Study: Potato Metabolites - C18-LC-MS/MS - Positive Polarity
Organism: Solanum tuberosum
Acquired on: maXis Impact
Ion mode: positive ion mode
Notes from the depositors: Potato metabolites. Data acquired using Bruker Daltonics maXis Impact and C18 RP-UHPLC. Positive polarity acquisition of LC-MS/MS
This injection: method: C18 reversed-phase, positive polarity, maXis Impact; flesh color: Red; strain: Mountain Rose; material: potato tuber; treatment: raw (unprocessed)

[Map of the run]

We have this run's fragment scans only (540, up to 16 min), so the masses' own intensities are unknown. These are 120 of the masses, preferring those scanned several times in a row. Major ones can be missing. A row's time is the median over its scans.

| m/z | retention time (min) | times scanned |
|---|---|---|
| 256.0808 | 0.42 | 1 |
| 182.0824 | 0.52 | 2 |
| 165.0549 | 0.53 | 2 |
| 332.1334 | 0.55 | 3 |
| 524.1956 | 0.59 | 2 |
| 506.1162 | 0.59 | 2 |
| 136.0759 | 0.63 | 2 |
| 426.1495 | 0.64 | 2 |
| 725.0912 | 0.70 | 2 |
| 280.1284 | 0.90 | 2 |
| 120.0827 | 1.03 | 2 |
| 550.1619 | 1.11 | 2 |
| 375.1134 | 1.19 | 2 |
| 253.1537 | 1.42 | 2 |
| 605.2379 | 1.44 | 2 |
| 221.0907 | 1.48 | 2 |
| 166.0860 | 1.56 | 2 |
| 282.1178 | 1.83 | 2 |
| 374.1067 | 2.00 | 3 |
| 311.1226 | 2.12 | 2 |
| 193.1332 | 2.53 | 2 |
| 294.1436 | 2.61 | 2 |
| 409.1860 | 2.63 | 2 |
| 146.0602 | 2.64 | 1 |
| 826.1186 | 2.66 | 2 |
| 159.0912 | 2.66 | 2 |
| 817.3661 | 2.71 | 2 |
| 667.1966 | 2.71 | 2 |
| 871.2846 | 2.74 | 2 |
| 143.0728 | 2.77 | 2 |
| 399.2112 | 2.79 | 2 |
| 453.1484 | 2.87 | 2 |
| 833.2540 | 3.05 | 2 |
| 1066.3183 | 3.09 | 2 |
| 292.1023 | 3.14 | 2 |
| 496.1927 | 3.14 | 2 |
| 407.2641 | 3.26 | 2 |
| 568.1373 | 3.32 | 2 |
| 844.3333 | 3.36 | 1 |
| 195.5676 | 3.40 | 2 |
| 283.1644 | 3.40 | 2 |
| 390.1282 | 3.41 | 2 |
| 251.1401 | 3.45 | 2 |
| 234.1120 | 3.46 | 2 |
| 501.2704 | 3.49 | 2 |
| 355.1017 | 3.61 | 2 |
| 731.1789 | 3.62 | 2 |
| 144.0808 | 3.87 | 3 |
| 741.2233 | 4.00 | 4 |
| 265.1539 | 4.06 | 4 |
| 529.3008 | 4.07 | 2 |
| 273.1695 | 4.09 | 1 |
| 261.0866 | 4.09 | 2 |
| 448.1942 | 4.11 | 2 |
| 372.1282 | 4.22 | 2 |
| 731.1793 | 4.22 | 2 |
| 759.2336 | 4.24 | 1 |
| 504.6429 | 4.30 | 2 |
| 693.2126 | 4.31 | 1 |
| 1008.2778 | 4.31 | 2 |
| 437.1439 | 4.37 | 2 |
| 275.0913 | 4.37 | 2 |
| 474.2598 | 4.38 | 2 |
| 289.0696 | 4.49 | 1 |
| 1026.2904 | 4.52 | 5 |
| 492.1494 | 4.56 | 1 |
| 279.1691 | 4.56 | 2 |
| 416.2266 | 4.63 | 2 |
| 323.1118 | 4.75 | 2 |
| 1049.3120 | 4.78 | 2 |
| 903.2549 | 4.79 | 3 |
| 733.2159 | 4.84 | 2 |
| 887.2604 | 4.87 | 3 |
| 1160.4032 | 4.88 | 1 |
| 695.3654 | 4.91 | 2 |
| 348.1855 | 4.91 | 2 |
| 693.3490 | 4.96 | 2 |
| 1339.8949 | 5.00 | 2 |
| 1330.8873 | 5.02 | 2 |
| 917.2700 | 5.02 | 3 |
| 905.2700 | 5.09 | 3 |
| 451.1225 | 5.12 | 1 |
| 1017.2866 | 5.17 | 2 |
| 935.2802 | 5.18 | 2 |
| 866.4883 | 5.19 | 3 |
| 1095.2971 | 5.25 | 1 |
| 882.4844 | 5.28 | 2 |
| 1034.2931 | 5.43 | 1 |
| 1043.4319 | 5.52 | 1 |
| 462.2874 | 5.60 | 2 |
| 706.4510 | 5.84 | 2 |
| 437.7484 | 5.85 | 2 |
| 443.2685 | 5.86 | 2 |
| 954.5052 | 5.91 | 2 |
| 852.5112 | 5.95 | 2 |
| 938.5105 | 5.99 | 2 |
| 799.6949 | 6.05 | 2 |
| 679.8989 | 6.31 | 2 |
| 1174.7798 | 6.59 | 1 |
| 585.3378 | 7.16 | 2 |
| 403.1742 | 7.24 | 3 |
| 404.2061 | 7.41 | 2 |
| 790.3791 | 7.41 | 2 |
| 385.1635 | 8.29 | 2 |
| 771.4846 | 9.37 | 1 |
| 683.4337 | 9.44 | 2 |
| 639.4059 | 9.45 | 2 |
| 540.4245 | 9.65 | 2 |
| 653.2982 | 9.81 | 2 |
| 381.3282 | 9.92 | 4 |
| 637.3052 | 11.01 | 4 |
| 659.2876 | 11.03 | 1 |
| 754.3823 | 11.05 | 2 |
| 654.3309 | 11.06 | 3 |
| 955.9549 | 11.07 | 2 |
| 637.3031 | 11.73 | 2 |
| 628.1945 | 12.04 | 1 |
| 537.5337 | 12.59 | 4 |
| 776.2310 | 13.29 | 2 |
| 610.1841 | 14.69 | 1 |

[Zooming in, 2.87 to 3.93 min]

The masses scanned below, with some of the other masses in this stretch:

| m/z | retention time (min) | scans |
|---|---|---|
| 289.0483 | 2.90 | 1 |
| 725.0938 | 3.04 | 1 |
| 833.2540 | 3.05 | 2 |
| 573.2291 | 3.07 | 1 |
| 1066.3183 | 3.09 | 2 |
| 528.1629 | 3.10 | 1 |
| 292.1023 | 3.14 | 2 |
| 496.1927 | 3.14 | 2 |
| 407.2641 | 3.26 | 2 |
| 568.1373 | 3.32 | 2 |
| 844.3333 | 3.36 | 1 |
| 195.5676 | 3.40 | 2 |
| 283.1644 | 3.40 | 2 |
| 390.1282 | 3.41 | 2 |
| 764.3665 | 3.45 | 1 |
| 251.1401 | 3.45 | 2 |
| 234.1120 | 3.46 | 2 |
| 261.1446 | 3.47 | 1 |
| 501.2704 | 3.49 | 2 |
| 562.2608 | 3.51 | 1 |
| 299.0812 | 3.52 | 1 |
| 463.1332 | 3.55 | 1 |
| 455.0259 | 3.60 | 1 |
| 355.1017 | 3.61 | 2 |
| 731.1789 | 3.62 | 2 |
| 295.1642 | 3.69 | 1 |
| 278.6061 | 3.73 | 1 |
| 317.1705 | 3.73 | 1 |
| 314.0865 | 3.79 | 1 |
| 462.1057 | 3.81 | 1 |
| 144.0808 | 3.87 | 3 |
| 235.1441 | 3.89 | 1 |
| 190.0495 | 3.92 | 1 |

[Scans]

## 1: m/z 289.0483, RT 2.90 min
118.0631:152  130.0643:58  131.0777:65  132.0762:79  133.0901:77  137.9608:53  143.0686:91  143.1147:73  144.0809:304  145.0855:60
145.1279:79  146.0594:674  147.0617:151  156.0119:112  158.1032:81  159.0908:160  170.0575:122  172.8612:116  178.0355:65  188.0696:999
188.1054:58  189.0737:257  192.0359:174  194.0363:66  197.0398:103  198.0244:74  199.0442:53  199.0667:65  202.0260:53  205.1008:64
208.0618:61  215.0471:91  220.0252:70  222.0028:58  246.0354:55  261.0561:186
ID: Small ions: 144.0809 C10H10N+, 130.0643 C9H8N+. No formula scored well. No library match.

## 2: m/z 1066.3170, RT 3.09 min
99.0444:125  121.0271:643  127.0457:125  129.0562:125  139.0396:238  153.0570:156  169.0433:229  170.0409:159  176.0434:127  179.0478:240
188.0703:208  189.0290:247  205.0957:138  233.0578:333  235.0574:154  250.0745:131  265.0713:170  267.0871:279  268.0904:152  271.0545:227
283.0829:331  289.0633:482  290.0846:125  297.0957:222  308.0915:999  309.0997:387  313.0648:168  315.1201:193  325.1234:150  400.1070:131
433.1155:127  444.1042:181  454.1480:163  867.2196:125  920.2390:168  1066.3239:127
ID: Small ions: 139.0396 C7H7O3+, 99.0444 C5H7O2+. No formula scored well. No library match.

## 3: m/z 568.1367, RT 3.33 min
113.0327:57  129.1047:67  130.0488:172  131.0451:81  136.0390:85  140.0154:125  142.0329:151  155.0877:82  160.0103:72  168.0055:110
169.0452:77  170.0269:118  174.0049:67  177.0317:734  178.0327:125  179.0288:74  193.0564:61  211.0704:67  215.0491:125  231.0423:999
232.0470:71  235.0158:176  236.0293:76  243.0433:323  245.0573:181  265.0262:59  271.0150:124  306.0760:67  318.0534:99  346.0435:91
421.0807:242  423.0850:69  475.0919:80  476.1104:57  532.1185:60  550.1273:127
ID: Neutral losses: H2O to 550.1273. No formula scored well. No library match.

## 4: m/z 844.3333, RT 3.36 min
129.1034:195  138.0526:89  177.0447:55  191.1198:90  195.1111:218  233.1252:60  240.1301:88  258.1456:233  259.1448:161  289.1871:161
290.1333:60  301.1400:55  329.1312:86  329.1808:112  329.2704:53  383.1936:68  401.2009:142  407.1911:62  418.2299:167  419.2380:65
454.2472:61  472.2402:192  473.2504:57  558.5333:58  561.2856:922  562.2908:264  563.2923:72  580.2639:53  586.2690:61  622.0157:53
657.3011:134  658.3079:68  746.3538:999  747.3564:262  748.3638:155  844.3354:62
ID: Composition C31H55N7O18P+; not identified further. (p = 0.92).
Peaks:
844.3354 = C31H55N7O18P+ (precursor)
289.1871 = C12H25N4O4+
240.1301 = C6H18N5O5+
233.1252 = C8H17N4O4+

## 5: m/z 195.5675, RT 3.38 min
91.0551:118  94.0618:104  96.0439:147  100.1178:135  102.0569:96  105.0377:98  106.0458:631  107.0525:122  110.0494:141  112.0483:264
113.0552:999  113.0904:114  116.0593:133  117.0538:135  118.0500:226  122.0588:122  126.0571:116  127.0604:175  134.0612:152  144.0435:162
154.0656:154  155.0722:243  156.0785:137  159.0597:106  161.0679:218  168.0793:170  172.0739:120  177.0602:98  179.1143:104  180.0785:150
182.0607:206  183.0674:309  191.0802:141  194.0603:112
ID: No formula scored well. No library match.

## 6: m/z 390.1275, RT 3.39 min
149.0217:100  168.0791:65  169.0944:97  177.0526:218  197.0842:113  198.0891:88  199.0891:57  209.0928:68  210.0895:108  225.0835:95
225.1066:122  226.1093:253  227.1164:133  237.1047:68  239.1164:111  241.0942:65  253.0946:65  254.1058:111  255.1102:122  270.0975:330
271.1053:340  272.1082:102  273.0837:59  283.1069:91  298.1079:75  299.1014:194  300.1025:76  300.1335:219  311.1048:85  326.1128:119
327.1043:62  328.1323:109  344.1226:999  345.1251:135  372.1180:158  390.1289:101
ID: Ion formula probably C18H20N3O7+. (p = 0.68).
Peaks:
390.1289 = C18H20N3O7+ (precursor)
372.1180 = C18H18N3O6+
344.1226 = C17H18N3O5+
326.1128 = C17H16N3O4+
300.1335 = C16H18N3O3+
299.1014 = C16H15N2O4+
298.1079 = C17H16NO4+
283.1069 = C16H15N2O3+
271.1053 = C12H17NO6+•
270.0975 = C12H16NO6+
255.1102 = C12H17NO5+•
254.1058 = C15H14N2O2+•
239.1164 = C12H17NO4+•
226.1093 = C14H14N2O+•
210.0895 = C11H14O4+•
209.0928 = C10H13N2O3+
197.0842 = C13H11NO+•
177.0526 = C8H7N3O2+•

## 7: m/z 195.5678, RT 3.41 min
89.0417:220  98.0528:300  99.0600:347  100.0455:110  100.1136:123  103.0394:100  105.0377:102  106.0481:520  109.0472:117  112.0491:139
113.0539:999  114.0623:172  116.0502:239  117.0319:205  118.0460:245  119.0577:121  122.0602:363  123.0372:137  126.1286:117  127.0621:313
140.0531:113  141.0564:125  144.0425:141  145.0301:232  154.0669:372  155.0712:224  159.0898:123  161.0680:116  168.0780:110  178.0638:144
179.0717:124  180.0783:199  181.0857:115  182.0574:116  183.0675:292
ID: No formula scored well. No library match.

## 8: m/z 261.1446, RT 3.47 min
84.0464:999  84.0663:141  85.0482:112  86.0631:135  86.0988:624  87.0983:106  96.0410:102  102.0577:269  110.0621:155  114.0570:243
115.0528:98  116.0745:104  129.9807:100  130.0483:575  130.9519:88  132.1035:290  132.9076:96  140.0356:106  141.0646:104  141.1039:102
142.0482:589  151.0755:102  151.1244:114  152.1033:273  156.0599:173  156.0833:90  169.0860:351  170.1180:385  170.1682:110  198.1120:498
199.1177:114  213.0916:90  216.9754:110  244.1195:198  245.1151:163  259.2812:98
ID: Composition C11H21N2O5+; not identified further. A better scan would help confirm this. Some main peaks are unassigned, so the spectrum may be mixed.

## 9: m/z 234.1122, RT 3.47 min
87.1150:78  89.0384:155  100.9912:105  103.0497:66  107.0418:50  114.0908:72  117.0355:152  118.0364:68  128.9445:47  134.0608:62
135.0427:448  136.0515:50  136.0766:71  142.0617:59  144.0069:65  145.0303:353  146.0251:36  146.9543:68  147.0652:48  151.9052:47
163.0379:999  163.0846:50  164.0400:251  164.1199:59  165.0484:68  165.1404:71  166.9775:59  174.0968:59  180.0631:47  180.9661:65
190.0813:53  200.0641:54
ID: Composition C13H16NO3+; not identified further. A better scan would help confirm this.

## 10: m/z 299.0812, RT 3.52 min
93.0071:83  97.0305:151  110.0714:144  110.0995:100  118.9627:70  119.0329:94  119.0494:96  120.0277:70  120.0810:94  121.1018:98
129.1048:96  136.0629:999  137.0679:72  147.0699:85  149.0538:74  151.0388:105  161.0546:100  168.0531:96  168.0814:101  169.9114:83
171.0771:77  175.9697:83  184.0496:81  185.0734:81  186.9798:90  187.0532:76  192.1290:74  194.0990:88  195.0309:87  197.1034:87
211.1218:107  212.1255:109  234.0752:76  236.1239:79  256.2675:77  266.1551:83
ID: Small ions: 121.1018 C9H13+, 120.0810 C8H10N+. Formula candidates: C11H15N4O4S+ 0.08. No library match.

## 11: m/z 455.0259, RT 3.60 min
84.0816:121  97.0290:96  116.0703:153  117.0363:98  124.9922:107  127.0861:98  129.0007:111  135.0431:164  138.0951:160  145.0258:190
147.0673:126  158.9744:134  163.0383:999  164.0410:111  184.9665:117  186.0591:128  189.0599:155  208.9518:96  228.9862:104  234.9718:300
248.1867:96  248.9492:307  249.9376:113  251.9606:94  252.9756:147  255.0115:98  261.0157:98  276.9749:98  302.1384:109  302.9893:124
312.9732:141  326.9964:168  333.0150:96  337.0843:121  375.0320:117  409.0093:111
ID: Small ions: 116.0703 C5H10NO2+, 97.0290 C5H5O2+, 84.0816 C5H10N+. No formula scored well. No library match.

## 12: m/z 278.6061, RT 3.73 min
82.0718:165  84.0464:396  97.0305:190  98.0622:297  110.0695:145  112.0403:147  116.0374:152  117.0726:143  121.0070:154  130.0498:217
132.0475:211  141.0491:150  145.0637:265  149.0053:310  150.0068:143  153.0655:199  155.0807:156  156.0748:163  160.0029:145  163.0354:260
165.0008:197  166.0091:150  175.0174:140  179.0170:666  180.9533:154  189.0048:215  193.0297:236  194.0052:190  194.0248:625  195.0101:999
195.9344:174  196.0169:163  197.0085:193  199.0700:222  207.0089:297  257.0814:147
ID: No formula scored well. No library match.

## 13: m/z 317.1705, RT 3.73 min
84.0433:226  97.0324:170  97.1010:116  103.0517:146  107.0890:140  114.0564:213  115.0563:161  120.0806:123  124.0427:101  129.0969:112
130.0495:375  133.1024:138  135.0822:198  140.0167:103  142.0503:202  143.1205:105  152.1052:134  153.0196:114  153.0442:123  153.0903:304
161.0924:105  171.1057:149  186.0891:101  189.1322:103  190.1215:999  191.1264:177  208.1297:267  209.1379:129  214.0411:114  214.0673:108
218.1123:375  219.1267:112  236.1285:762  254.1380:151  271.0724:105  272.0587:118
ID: Ion formula probably C14H25N2O6+. A better scan would help confirm this.

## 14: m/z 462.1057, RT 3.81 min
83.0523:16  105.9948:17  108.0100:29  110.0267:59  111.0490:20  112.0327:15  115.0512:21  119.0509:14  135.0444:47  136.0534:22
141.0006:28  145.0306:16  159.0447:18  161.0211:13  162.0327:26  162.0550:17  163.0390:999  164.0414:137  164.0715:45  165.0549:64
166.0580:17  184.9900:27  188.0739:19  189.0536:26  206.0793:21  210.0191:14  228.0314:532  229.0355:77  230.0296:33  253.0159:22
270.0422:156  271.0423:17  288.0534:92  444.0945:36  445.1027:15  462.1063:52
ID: Ion C18H24NO11S+, likely [M+H]+ of C18H23NO11S; structure open. (p = 0.90).
Peaks:
462.1063 = C18H24NO11S+ (precursor)
288.0534 = C11H14NO6S+
270.0422 = C11H12NO5S+
228.0314 = C9H10NO4S+
165.0549 = C9H9O3+
164.0715 = C9H10NO2+
163.0390 = C9H7O3+
135.0444 = C8H7O2+
110.0267 = C2H8NO2S+

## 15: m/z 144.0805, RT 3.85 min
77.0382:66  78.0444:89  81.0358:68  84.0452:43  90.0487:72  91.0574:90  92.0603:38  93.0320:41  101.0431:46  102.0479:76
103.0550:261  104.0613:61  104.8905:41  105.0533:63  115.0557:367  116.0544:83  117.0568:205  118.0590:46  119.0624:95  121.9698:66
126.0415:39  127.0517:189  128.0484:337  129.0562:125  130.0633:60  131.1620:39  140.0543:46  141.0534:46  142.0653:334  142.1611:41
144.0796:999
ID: Composition C10H10N+; not identified further. A better scan would help confirm this.

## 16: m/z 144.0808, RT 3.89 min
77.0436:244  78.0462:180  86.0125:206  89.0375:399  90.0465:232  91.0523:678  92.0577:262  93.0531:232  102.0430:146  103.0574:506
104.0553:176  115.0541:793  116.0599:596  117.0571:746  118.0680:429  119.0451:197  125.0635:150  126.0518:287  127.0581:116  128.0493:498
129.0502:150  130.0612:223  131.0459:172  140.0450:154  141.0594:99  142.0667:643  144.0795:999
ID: Composition C10H10N+; not identified further. A better scan would help confirm this.

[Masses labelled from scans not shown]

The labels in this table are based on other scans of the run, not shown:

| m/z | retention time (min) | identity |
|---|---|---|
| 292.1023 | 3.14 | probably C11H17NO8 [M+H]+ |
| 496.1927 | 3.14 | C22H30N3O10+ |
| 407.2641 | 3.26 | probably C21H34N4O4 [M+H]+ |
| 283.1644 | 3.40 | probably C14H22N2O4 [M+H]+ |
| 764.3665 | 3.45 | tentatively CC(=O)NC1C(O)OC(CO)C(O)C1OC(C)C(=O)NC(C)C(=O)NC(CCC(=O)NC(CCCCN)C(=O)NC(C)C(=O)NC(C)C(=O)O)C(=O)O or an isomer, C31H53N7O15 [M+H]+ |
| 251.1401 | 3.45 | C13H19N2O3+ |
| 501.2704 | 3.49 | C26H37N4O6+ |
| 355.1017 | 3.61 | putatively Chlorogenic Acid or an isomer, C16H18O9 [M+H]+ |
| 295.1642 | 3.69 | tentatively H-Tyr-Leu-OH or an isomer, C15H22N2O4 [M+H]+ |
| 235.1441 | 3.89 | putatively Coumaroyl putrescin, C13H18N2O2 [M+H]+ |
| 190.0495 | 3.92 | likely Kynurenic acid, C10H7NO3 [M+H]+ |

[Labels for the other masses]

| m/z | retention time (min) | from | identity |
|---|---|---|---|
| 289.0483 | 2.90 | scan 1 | unassigned |
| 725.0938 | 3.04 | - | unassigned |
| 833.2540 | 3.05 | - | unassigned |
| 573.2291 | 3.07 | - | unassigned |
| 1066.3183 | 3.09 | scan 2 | unassigned |
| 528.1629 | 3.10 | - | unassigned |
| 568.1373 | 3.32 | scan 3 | unassigned |
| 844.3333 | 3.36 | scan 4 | C31H55N7O18P+ |
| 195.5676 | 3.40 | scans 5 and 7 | unassigned |
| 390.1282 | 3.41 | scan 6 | tentatively C18H20N3O7+ |
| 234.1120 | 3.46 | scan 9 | probably C13H16NO3+ |
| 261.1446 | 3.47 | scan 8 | probably C11H21N2O5+ (the spectrum may be mixed) |
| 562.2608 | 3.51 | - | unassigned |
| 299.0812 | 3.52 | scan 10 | unassigned |
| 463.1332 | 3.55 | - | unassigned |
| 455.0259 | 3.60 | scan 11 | unassigned |
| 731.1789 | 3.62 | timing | probably [2M+Na]+ of the molecule that gives 355.1017 (putatively Chlorogenic Acid or an isomer) |
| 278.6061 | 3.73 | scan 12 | unassigned |
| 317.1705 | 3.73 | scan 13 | tentatively C14H25N2O6+ |
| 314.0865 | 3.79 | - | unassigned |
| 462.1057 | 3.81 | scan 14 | probably C18H23NO11S [M+H]+ |
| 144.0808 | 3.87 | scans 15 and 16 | probably C10H10N+ |

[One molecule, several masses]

- At 3.61 min, 2 masses probably come from one molecule, putatively Chlorogenic Acid or an isomer (C16H18O9): 355.1017 [M+H]+ and 731.1789 [2M+Na]+.